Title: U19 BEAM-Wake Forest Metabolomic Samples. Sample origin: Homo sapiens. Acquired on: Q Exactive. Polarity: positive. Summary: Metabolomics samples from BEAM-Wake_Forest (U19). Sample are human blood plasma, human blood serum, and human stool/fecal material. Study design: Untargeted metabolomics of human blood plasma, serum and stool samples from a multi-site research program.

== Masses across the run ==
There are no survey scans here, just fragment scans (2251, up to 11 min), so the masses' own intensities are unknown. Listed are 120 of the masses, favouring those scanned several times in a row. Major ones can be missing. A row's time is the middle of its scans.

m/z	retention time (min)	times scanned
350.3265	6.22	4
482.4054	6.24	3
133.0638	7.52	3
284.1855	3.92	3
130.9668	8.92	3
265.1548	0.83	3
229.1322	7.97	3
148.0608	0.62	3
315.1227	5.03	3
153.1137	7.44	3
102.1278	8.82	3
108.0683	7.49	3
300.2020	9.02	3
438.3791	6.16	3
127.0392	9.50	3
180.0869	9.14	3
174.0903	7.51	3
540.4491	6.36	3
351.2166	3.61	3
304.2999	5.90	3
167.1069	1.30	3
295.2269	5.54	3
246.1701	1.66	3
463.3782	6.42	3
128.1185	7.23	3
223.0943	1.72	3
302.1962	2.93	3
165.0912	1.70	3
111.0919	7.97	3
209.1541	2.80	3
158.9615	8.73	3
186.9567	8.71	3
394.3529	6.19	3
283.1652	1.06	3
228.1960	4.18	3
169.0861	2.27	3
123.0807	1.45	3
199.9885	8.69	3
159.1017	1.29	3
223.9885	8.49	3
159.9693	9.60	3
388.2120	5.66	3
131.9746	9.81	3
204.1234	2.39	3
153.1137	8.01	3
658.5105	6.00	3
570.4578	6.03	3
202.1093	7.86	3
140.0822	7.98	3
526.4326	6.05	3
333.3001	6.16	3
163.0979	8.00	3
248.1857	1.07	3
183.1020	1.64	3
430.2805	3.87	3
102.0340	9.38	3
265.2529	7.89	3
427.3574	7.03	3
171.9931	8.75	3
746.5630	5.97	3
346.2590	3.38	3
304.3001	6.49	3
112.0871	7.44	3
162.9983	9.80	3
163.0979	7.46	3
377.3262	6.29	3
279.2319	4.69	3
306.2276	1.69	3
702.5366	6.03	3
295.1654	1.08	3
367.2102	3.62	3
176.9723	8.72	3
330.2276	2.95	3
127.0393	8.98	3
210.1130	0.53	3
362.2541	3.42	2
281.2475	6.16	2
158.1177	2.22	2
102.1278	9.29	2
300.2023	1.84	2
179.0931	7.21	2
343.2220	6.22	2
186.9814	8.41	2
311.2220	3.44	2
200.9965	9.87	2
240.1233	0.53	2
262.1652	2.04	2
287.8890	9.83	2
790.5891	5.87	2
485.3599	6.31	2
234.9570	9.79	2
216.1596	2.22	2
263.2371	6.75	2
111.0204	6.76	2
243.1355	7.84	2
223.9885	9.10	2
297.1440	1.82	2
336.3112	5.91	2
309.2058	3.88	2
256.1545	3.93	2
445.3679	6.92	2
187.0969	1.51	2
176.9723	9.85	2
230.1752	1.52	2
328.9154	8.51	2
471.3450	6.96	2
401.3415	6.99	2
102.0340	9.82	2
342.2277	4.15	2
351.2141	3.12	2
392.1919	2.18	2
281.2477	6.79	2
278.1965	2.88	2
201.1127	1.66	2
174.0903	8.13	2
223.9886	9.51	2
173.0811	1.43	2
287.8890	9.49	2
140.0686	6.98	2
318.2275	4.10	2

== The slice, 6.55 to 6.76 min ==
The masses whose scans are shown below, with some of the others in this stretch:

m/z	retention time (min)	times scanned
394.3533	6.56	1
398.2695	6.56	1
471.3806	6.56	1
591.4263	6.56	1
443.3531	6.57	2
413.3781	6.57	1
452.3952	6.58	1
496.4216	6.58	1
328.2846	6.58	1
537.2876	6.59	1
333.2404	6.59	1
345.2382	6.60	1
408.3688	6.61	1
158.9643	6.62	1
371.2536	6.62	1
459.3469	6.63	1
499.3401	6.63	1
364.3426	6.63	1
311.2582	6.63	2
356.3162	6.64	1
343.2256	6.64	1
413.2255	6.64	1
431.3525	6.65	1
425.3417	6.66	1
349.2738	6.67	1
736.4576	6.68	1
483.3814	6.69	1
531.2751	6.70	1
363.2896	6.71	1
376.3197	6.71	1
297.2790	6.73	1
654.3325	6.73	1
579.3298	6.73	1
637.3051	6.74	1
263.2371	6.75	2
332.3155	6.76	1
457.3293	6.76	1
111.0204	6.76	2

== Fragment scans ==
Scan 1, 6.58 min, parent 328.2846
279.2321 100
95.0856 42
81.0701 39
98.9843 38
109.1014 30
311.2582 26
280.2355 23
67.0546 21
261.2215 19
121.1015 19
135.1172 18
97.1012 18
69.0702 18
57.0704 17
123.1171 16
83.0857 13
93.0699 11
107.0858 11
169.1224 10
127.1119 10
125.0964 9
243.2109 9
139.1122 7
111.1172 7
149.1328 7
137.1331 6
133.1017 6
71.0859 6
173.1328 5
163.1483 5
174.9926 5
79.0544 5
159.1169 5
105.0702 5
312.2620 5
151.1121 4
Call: A weak lead: FA 18:2;O methyl ester, C19H34O3, [M+NH4]+.
Peak formulas, by exact mass:
m/z 57.0704 C4H9+
m/z 67.0546 C5H7+
m/z 69.0702 C5H9+
m/z 71.0859 C5H11+
m/z 79.0544 C6H7+
m/z 81.0701 C6H9+
m/z 83.0857 C6H11+
m/z 93.0699 C7H9+
m/z 95.0856 C7H11+
m/z 97.1012 C7H13+
m/z 105.0702 C8H9+
m/z 107.0858 C8H11+
m/z 109.1014 C8H13+
m/z 111.1172 C8H15+
m/z 121.1015 C9H13+
m/z 123.1171 C9H15+
m/z 125.0964 C8H13O+
m/z 127.1119 C8H15O+
m/z 133.1017 C10H13+
m/z 135.1172 C10H15+
m/z 137.1331 C10H17+
m/z 139.1122 C9H15O+
m/z 149.1328 C11H17+
m/z 151.1121 C10H15O+
m/z 159.1169 C12H15+
m/z 163.1483 C12H19+
m/z 169.1224 C10H17O2+
m/z 173.1328 C13H17+
m/z 243.2109 C18H27+
m/z 261.2215 C18H29O+
m/z 279.2321 C18H31O2+
m/z 311.2582 C19H35O3+

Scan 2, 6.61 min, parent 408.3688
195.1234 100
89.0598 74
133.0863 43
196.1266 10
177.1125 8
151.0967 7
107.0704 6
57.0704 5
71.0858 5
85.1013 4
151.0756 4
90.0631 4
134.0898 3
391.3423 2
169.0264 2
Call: Tentatively 2-[2-[2-(2-tetradecoxyethoxy)ethoxy]ethoxy]ethanol, CCCCCCCCCCCCCCOCCOCCOCCOCCO or a related isomer (C22H46O5, [M+NH4]+). Likely class: Organooxygen compounds.
Peak formulas, by exact mass:
m/z 57.0704 C4H9+
m/z 71.0858 C5H11+
m/z 85.1013 C6H13+
m/z 107.0704 C4H11O3+
m/z 151.0967 C6H15O4+
m/z 195.1234 C8H19O5+

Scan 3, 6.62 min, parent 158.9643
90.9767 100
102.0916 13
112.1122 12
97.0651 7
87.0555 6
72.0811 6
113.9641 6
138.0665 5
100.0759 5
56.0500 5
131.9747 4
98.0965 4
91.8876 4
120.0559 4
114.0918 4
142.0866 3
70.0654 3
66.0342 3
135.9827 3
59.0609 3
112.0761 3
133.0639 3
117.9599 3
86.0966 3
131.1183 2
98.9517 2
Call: Unknown.

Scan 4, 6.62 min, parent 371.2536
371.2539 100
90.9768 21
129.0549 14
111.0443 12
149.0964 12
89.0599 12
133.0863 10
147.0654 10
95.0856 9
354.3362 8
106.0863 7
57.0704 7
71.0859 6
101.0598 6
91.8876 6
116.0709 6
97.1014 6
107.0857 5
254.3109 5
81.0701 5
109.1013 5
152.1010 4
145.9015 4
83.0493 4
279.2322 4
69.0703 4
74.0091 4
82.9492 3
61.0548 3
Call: Low-mass fragments fit 149.0964 C10H13O+, 147.0654 C6H11O4+, 133.0863 C6H13O3+, 129.0549 C6H9O3+, 116.0709 C5H10NO2+, 111.0443 C6H7O2+, 109.1013 C8H13+, 107.0857 C8H11+, 106.0863 C4H12NO2+, 101.0598 C5H9O2+, 97.1014 C7H13+, 95.0856 C7H11+, 89.0599 C4H9O2+, 83.0493 C5H7O+, 81.0701 C6H9+, 71.0859 C5H11+, 69.0703 C5H9+, 57.0704 C4H9+. Possible markers: 133.0863 (polyethylene glycol unit), 89.0599 (polyethylene glycol unit).

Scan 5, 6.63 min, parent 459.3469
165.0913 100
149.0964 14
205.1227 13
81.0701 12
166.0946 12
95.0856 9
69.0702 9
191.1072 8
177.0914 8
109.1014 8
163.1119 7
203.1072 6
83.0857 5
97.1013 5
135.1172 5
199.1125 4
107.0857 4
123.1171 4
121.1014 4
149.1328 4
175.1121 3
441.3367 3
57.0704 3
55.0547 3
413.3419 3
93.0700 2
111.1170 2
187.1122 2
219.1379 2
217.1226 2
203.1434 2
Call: Composition C29H47O4+; not identified further. Likely class: Prenol lipids.
Peak formulas, by exact mass:
m/z 69.0702 C5H9+
m/z 81.0701 C6H9+
m/z 83.0857 C6H11+
m/z 95.0856 C7H11+
m/z 97.1013 C7H13+
m/z 109.1014 C8H13+
m/z 135.1172 C10H15+
m/z 149.0964 C10H13O+
m/z 163.1119 C11H15O+
m/z 165.0913 C10H13O2+
m/z 177.0914 C11H13O2+
m/z 191.1072 C12H15O2+
m/z 199.1125 C14H15O+
m/z 203.1072 C13H15O2+
m/z 205.1227 C13H17O2+

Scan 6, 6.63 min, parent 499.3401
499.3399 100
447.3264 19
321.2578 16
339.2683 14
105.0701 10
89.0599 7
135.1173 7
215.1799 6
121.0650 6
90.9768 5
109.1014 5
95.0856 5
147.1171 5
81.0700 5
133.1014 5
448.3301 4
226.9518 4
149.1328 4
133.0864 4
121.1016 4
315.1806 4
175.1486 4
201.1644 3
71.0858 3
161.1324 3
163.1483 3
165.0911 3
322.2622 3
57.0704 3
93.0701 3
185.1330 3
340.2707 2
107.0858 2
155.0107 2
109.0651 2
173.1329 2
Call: Best ion formula, uncertain: C29H48NaO5+. This ion alone may not settle the call.
Peak formulas, by exact mass:
m/z 57.0704 C4H9+
m/z 71.0858 C5H11+
m/z 81.0700 C6H9+
m/z 93.0701 C7H9+
m/z 95.0856 C7H11+
m/z 105.0701 C8H9+
m/z 107.0858 C8H11+
m/z 109.0651 C7H9O+
m/z 109.1014 C8H13+
m/z 121.0650 C8H9O+
m/z 121.1016 C9H13+
m/z 133.1014 C10H13+
m/z 135.1173 C10H15+
m/z 147.1171 C11H15+
m/z 149.1328 C11H17+
m/z 161.1324 C12H17+
m/z 163.1483 C12H19+
m/z 165.0911 C10H13O2+
m/z 173.1329 C13H17+
m/z 175.1486 C13H19+
m/z 185.1330 C14H17+
m/z 201.1644 C15H21+
m/z 215.1799 C16H23+
m/z 339.2683 C24H35O+
m/z 499.3399 C29H48NaO5+ (precursor)

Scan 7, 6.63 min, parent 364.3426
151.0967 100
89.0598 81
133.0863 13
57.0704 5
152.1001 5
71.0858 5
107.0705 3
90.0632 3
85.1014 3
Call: Tentatively 2-[2-(2-tetradecoxyethoxy)ethoxy]ethanol, CCCCCCCCCCCCCCOCCOCCOCCO or a related isomer (C20H42O4, [M+NH4]+). Likely class: Organooxygen compounds.
Peak formulas, by exact mass:
m/z 57.0704 C4H9+
m/z 71.0858 C5H11+
m/z 151.0967 C6H15O4+

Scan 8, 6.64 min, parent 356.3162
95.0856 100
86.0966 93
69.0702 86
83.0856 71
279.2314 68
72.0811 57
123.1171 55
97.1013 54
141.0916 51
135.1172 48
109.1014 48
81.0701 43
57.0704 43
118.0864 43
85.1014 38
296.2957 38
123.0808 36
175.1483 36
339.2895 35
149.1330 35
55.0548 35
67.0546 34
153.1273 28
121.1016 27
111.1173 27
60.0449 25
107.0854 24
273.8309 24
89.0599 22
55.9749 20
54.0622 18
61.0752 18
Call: C21H42NO3+; most likely C21H41NO3 as [M+H]+. No structure assigned.
Peak formulas, by exact mass:
m/z 55.0548 C4H7+
m/z 57.0704 C4H9+
m/z 60.0449 C2H6NO+
m/z 67.0546 C5H7+
m/z 69.0702 C5H9+
m/z 72.0811 C4H10N+
m/z 81.0701 C6H9+
m/z 83.0856 C6H11+
m/z 85.1014 C6H13+
m/z 86.0966 C5H12N+
m/z 95.0856 C7H11+
m/z 97.1013 C7H13+
m/z 107.0854 C8H11+
m/z 109.1014 C8H13+
m/z 111.1173 C8H15+
m/z 118.0864 C5H12NO2+
m/z 121.1016 C9H13+
m/z 123.0808 C8H11O+
m/z 123.1171 C9H15+
m/z 135.1172 C10H15+
m/z 141.0916 C8H13O2+
m/z 149.1330 C11H17+
m/z 153.1273 C10H17O+
m/z 175.1483 C13H19+
m/z 279.2314 C18H31O2+
m/z 296.2957 C19H38NO+
m/z 339.2895 C21H39O3+

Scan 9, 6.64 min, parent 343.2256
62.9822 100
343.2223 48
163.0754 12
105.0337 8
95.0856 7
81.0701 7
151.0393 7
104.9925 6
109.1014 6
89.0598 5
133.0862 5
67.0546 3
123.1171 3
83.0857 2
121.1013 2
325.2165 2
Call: Best ion formula, uncertain: C20H32NaO3+. A better scan would help confirm this. Some main peaks are unassigned, so the spectrum may be mixed.

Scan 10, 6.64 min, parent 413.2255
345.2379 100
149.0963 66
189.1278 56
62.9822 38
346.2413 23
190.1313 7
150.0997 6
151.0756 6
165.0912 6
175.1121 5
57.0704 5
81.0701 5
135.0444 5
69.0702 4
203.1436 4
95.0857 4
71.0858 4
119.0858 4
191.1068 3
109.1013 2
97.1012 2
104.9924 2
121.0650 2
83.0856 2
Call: Low-mass fragments fit 151.0756 C9H11O2+, 149.0963 C10H13O+, 57.0704 C4H9+.

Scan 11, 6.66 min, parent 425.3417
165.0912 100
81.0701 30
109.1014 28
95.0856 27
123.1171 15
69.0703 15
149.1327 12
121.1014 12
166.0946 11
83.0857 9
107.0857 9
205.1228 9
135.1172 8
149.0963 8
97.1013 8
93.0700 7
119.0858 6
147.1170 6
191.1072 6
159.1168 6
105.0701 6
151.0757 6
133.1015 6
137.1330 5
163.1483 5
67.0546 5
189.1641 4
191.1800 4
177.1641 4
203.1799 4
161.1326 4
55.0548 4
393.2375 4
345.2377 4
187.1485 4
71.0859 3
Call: Tentatively alpha-Tocotrienol, CC(C)=CCCC(C)=CCCC(C)=CCCC1(C)CCc2c(C)c(O)c(C)c(C)c2O1 (C29H44O2, [M+H]+). Likely class: Prenol lipids.
Peak formulas, by exact mass:
m/z 55.0548 C4H7+
m/z 67.0546 C5H7+
m/z 69.0703 C5H9+
m/z 81.0701 C6H9+
m/z 83.0857 C6H11+
m/z 93.0700 C7H9+
m/z 95.0856 C7H11+
m/z 97.1013 C7H13+
m/z 105.0701 C8H9+
m/z 107.0857 C8H11+
m/z 109.1014 C8H13+
m/z 119.0858 C9H11+
m/z 121.1014 C9H13+
m/z 123.1171 C9H15+
m/z 133.1015 C10H13+
m/z 135.1172 C10H15+
m/z 137.1330 C10H17+
m/z 147.1170 C11H15+
m/z 149.0963 C10H13O+
m/z 149.1327 C11H17+
m/z 151.0757 C9H11O2+
m/z 159.1168 C12H15+
m/z 161.1326 C12H17+
m/z 163.1483 C12H19+
m/z 165.0912 C10H13O2+
m/z 177.1641 C13H21+
m/z 189.1641 C14H21+
m/z 191.1072 C12H15O2+
m/z 191.1800 C14H23+
m/z 203.1799 C15H23+
m/z 205.1228 C13H17O2+
Candidates for C29H44O2 [M+H]+, with the chance of each:
53% alpha-Tocotrienol, CC(C)=CCCC(C)=CCCC(C)=CCCC1(C)CCc2c(C)c(O)c(C)c(C)c2O1
3% C=CC(=C(C)CCC=C(C)CCCC(C)C)C1(C)CCc2c(C)c(O)c(C)c(C)c2O1
44% other

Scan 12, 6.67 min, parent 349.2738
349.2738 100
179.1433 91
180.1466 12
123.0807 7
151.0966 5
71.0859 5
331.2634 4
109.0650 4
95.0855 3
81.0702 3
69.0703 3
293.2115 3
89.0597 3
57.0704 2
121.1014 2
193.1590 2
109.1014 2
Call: Composition C22H37O3+; not identified further.
Peak formulas, by exact mass:
m/z 71.0859 C5H11+
m/z 109.0650 C7H9O+
m/z 123.0807 C8H11O+
m/z 179.1433 C12H19O+
m/z 331.2634 C22H35O2+
m/z 349.2738 C22H37O3+ (precursor)

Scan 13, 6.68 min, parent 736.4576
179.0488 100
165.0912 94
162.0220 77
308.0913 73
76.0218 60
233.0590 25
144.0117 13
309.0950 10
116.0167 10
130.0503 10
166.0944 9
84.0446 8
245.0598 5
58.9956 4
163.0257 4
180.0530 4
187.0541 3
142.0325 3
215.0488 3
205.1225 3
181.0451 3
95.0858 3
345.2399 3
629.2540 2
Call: Composition C39H66N3O8S+; not identified further.
Peak formulas, by exact mass:
m/z 58.9956 C2H3S+
m/z 76.0218 C2H6NS+
m/z 84.0446 C4H6NO+
m/z 116.0167 C4H6NOS+
m/z 130.0503 C5H8NO3+
m/z 144.0117 C5H6NO2S+
m/z 162.0220 C5H8NO3S+
m/z 165.0912 C10H13O2+
m/z 233.0590 C8H13N2O4S+

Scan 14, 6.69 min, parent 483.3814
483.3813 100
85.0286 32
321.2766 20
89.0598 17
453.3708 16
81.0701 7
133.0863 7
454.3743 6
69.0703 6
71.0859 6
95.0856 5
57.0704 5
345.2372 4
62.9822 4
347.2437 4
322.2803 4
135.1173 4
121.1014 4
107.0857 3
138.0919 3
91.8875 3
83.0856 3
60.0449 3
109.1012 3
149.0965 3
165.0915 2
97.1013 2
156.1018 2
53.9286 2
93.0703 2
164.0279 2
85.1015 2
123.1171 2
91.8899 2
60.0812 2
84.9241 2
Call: Best ion formula, uncertain: C30H52NaO3+.
Peak formulas, by exact mass:
m/z 57.0704 C4H9+
m/z 69.0703 C5H9+
m/z 71.0859 C5H11+
m/z 81.0701 C6H9+
m/z 83.0856 C6H11+
m/z 85.0286 C4H5O2+
m/z 85.1015 C6H13+
m/z 93.0703 C7H9+
m/z 95.0856 C7H11+
m/z 97.1013 C7H13+
m/z 107.0857 C8H11+
m/z 109.1012 C8H13+
m/z 121.1014 C9H13+
m/z 123.1171 C9H15+
m/z 135.1173 C10H15+
m/z 149.0965 C10H13O+
m/z 165.0915 C10H13O2+
m/z 321.2766 C19H38NaO2+
m/z 453.3708 C29H50NaO2+
m/z 483.3813 C30H52NaO3+ (precursor)

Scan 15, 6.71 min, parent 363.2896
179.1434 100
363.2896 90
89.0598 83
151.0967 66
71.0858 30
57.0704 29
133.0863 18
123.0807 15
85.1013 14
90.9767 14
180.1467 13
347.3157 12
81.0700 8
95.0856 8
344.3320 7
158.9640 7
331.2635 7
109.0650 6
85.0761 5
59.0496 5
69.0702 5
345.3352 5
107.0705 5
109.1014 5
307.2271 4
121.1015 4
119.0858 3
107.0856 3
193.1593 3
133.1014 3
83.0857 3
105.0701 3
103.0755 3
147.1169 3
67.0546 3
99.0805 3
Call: Best ion formula, uncertain: C23H39O3+. This ion alone may not settle the call.
Peak formulas, by exact mass:
m/z 57.0704 C4H9+
m/z 59.0496 C3H7O+
m/z 69.0702 C5H9+
m/z 71.0858 C5H11+
m/z 81.0700 C6H9+
m/z 85.1013 C6H13+
m/z 95.0856 C7H11+
m/z 107.0705 C4H11O3+
m/z 109.0650 C7H9O+
m/z 109.1014 C8H13+
m/z 121.1015 C9H13+
m/z 123.0807 C8H11O+
m/z 179.1434 C12H19O+
m/z 307.2271 C19H31O3+
m/z 331.2635 C22H35O2+
m/z 363.2896 C23H39O3+ (precursor)

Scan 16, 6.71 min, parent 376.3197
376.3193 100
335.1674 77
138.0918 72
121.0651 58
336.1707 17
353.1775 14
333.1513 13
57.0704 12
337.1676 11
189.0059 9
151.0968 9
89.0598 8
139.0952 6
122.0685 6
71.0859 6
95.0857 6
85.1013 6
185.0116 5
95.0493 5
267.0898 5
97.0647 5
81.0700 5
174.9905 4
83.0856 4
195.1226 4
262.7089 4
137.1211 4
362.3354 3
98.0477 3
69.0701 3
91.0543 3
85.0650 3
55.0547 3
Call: Best ion formula, uncertain: C22H43NNaO2+. This ion alone may not settle the call.
Peak formulas, by exact mass:
m/z 57.0704 C4H9+
m/z 69.0701 C5H9+
m/z 71.0859 C5H11+
m/z 81.0700 C6H9+
m/z 83.0856 C6H11+
m/z 85.1013 C6H13+
m/z 95.0493 C6H7O+
m/z 95.0857 C7H11+
m/z 97.0647 C6H9O+
m/z 121.0651 C8H9O+
m/z 138.0918 C8H12NO+
m/z 376.3193 C22H43NNaO2+ (precursor)

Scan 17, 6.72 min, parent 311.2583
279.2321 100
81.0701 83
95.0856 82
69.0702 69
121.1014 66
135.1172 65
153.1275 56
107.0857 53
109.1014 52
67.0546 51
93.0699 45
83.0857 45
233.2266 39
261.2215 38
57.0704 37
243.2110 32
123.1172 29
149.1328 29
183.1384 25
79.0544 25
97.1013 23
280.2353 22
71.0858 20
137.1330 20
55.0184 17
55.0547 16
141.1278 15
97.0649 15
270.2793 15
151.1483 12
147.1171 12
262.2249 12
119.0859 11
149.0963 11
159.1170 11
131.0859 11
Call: Elutes with scan 1, and together they fit one molecule, C19H34O3, as [M+NH4]+ there and [M+H]+ here. That would make the ion C19H35O3+.
Peak formulas, by exact mass:
m/z 55.0184 C3H3O+
m/z 55.0547 C4H7+
m/z 57.0704 C4H9+
m/z 67.0546 C5H7+
m/z 69.0702 C5H9+
m/z 71.0858 C5H11+
m/z 79.0544 C6H7+
m/z 81.0701 C6H9+
m/z 83.0857 C6H11+
m/z 93.0699 C7H9+
m/z 95.0856 C7H11+
m/z 97.0649 C6H9O+
m/z 97.1013 C7H13+
m/z 107.0857 C8H11+
m/z 109.1014 C8H13+
m/z 119.0859 C9H11+
m/z 121.1014 C9H13+
m/z 123.1172 C9H15+
m/z 131.0859 C10H11+
m/z 135.1172 C10H15+
m/z 137.1330 C10H17+
m/z 141.1278 C9H17O+
m/z 147.1171 C11H15+
m/z 149.0963 C10H13O+
m/z 149.1328 C11H17+
m/z 151.1483 C11H19+
m/z 153.1275 C10H17O+
m/z 159.1170 C12H15+
m/z 183.1384 C11H19O2+
m/z 233.2266 C17H29+
m/z 243.2110 C18H27+
m/z 261.2215 C18H29O+
m/z 279.2321 C18H31O2+

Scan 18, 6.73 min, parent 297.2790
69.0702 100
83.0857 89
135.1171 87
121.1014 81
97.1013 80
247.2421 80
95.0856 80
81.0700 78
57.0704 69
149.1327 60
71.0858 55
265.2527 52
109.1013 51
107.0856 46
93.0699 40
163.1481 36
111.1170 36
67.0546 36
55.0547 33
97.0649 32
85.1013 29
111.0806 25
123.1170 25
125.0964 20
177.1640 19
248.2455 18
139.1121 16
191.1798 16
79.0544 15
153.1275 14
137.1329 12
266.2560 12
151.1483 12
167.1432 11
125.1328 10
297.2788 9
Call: Composition C19H37O2+; not identified further. Likely class: Fatty Acyls.
Peak formulas, by exact mass:
m/z 55.0547 C4H7+
m/z 57.0704 C4H9+
m/z 67.0546 C5H7+
m/z 69.0702 C5H9+
m/z 71.0858 C5H11+
m/z 79.0544 C6H7+
m/z 81.0700 C6H9+
m/z 83.0857 C6H11+
m/z 85.1013 C6H13+
m/z 93.0699 C7H9+
m/z 95.0856 C7H11+
m/z 97.0649 C6H9O+
m/z 97.1013 C7H13+
m/z 107.0856 C8H11+
m/z 109.1013 C8H13+
m/z 111.0806 C7H11O+
m/z 111.1170 C8H15+
m/z 121.1014 C9H13+
m/z 123.1170 C9H15+
m/z 125.0964 C8H13O+
m/z 125.1328 C9H17+
m/z 135.1171 C10H15+
m/z 137.1329 C10H17+
m/z 139.1121 C9H15O+
m/z 149.1327 C11H17+
m/z 151.1483 C11H19+
m/z 153.1275 C10H17O+
m/z 163.1481 C12H19+
m/z 167.1432 C11H19O+
m/z 247.2421 C18H31+
m/z 265.2527 C18H33O+
m/z 297.2788 C19H37O2+ (precursor)

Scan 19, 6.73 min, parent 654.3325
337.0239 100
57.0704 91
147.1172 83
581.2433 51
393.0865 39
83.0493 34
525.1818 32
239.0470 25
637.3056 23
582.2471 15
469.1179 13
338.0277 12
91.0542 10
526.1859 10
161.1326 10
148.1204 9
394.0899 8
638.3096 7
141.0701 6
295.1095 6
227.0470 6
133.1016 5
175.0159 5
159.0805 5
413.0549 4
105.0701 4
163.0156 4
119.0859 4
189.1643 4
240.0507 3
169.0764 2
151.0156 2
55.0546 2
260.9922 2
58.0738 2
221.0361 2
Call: C33H54NO8P2+; most likely C33H50O8P2 as [M+NH4]+. No structure assigned.
Peak formulas, by exact mass:
m/z 57.0704 C4H9+
m/z 83.0493 C5H7O+
m/z 91.0542 C7H7+
m/z 133.1016 C10H13+
m/z 141.0701 C11H9+
m/z 147.1172 C11H15+
m/z 159.0805 C11H11O+
m/z 161.1326 C12H17+
m/z 175.0159 C6H8O4P+
m/z 227.0470 C10H12O4P+
m/z 239.0470 C11H12O4P+
m/z 295.1095 C15H20O4P+
m/z 337.0239 C11H15O8P2+
m/z 393.0865 C15H23O8P2+
m/z 469.1179 C21H27O8P2+
m/z 525.1818 C25H35O8P2+
m/z 581.2433 C29H43O8P2+
m/z 637.3056 C33H51O8P2+
Candidates for C33H50O8P2 [M+NH4]+, with the chance of each:
39% CC(C)(C)c1ccc(OP2(=O)OCC3(CO2)COP(=O)(Oc2ccc(C(C)(C)C)cc2C(C)(C)C)OC3)c(C(C)(C)C)c1
61% other

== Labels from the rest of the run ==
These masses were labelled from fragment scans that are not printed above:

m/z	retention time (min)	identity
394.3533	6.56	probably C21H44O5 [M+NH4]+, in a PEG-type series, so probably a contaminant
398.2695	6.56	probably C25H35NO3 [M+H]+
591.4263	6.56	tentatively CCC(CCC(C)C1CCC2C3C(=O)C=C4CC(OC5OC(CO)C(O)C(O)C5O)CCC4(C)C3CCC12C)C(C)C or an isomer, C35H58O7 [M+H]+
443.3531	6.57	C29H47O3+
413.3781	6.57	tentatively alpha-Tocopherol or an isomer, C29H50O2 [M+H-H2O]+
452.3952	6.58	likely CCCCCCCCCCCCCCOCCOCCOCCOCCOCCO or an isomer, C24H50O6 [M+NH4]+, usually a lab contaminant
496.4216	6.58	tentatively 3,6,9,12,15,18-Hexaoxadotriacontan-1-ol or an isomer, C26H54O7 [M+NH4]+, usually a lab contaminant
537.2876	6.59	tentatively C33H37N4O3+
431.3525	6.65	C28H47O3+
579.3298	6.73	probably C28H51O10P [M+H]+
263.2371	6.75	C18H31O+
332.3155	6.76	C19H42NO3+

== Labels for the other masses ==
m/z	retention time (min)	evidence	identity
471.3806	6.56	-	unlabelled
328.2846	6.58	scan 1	tentatively FA 18:2;O methyl ester, C19H34O3 [M+NH4]+
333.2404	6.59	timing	probably [M+Na]+ of the molecule that gives 328.2846 (tentatively FA 18:2;O methyl ester)
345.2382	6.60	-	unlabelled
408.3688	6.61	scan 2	tentatively 2-[2-[2-(2-tetradecoxyethoxy)ethoxy]ethoxy]ethanol or an isomer, C22H46O5 [M+NH4]+, usually a lab contaminant
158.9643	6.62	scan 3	unlabelled
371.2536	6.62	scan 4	unlabelled
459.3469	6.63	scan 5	C29H47O4+
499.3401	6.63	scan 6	tentatively C29H48NaO5+
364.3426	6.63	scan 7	tentatively 2-[2-(2-tetradecoxyethoxy)ethoxy]ethanol or an isomer, C20H42O4 [M+NH4]+, usually a lab contaminant
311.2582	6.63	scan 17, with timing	probably [M+H]+ of the molecule that gives 328.2846 (tentatively FA 18:2;O methyl ester)
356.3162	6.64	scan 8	probably C21H41NO3 [M+H]+
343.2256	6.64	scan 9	tentatively C20H32NaO3+ (the spectrum may be mixed)
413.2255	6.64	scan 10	unlabelled
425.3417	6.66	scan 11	tentatively alpha-Tocotrienol, C29H44O2 [M+H]+
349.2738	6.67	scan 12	C22H37O3+
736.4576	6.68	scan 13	C39H66N3O8S+
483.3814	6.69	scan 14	tentatively C30H52NaO3+
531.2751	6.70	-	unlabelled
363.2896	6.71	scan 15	tentatively C23H39O3+
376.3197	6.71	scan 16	tentatively C22H43NNaO2+
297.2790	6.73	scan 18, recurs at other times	C19H37O2+ (perhaps background, or a peak's tail)
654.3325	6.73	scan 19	probably C33H50O8P2 [M+NH4]+
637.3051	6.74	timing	probably [M+H]+ of the molecule that gives 654.3325 (C33H50O8P2)
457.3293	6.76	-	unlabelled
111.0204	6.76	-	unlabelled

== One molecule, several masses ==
- At 6.58 min, 3 masses probably come from one molecule, tentatively FA 18:2;O methyl ester (C19H34O3): 328.2846 [M+NH4]+, 311.2582 [M+H]+ and 333.2404 [M+Na]+.
- At 6.73 min, 2 masses probably come from one molecule, C33H50O8P2: 654.3325 [M+NH4]+ and 637.3051 [M+H]+.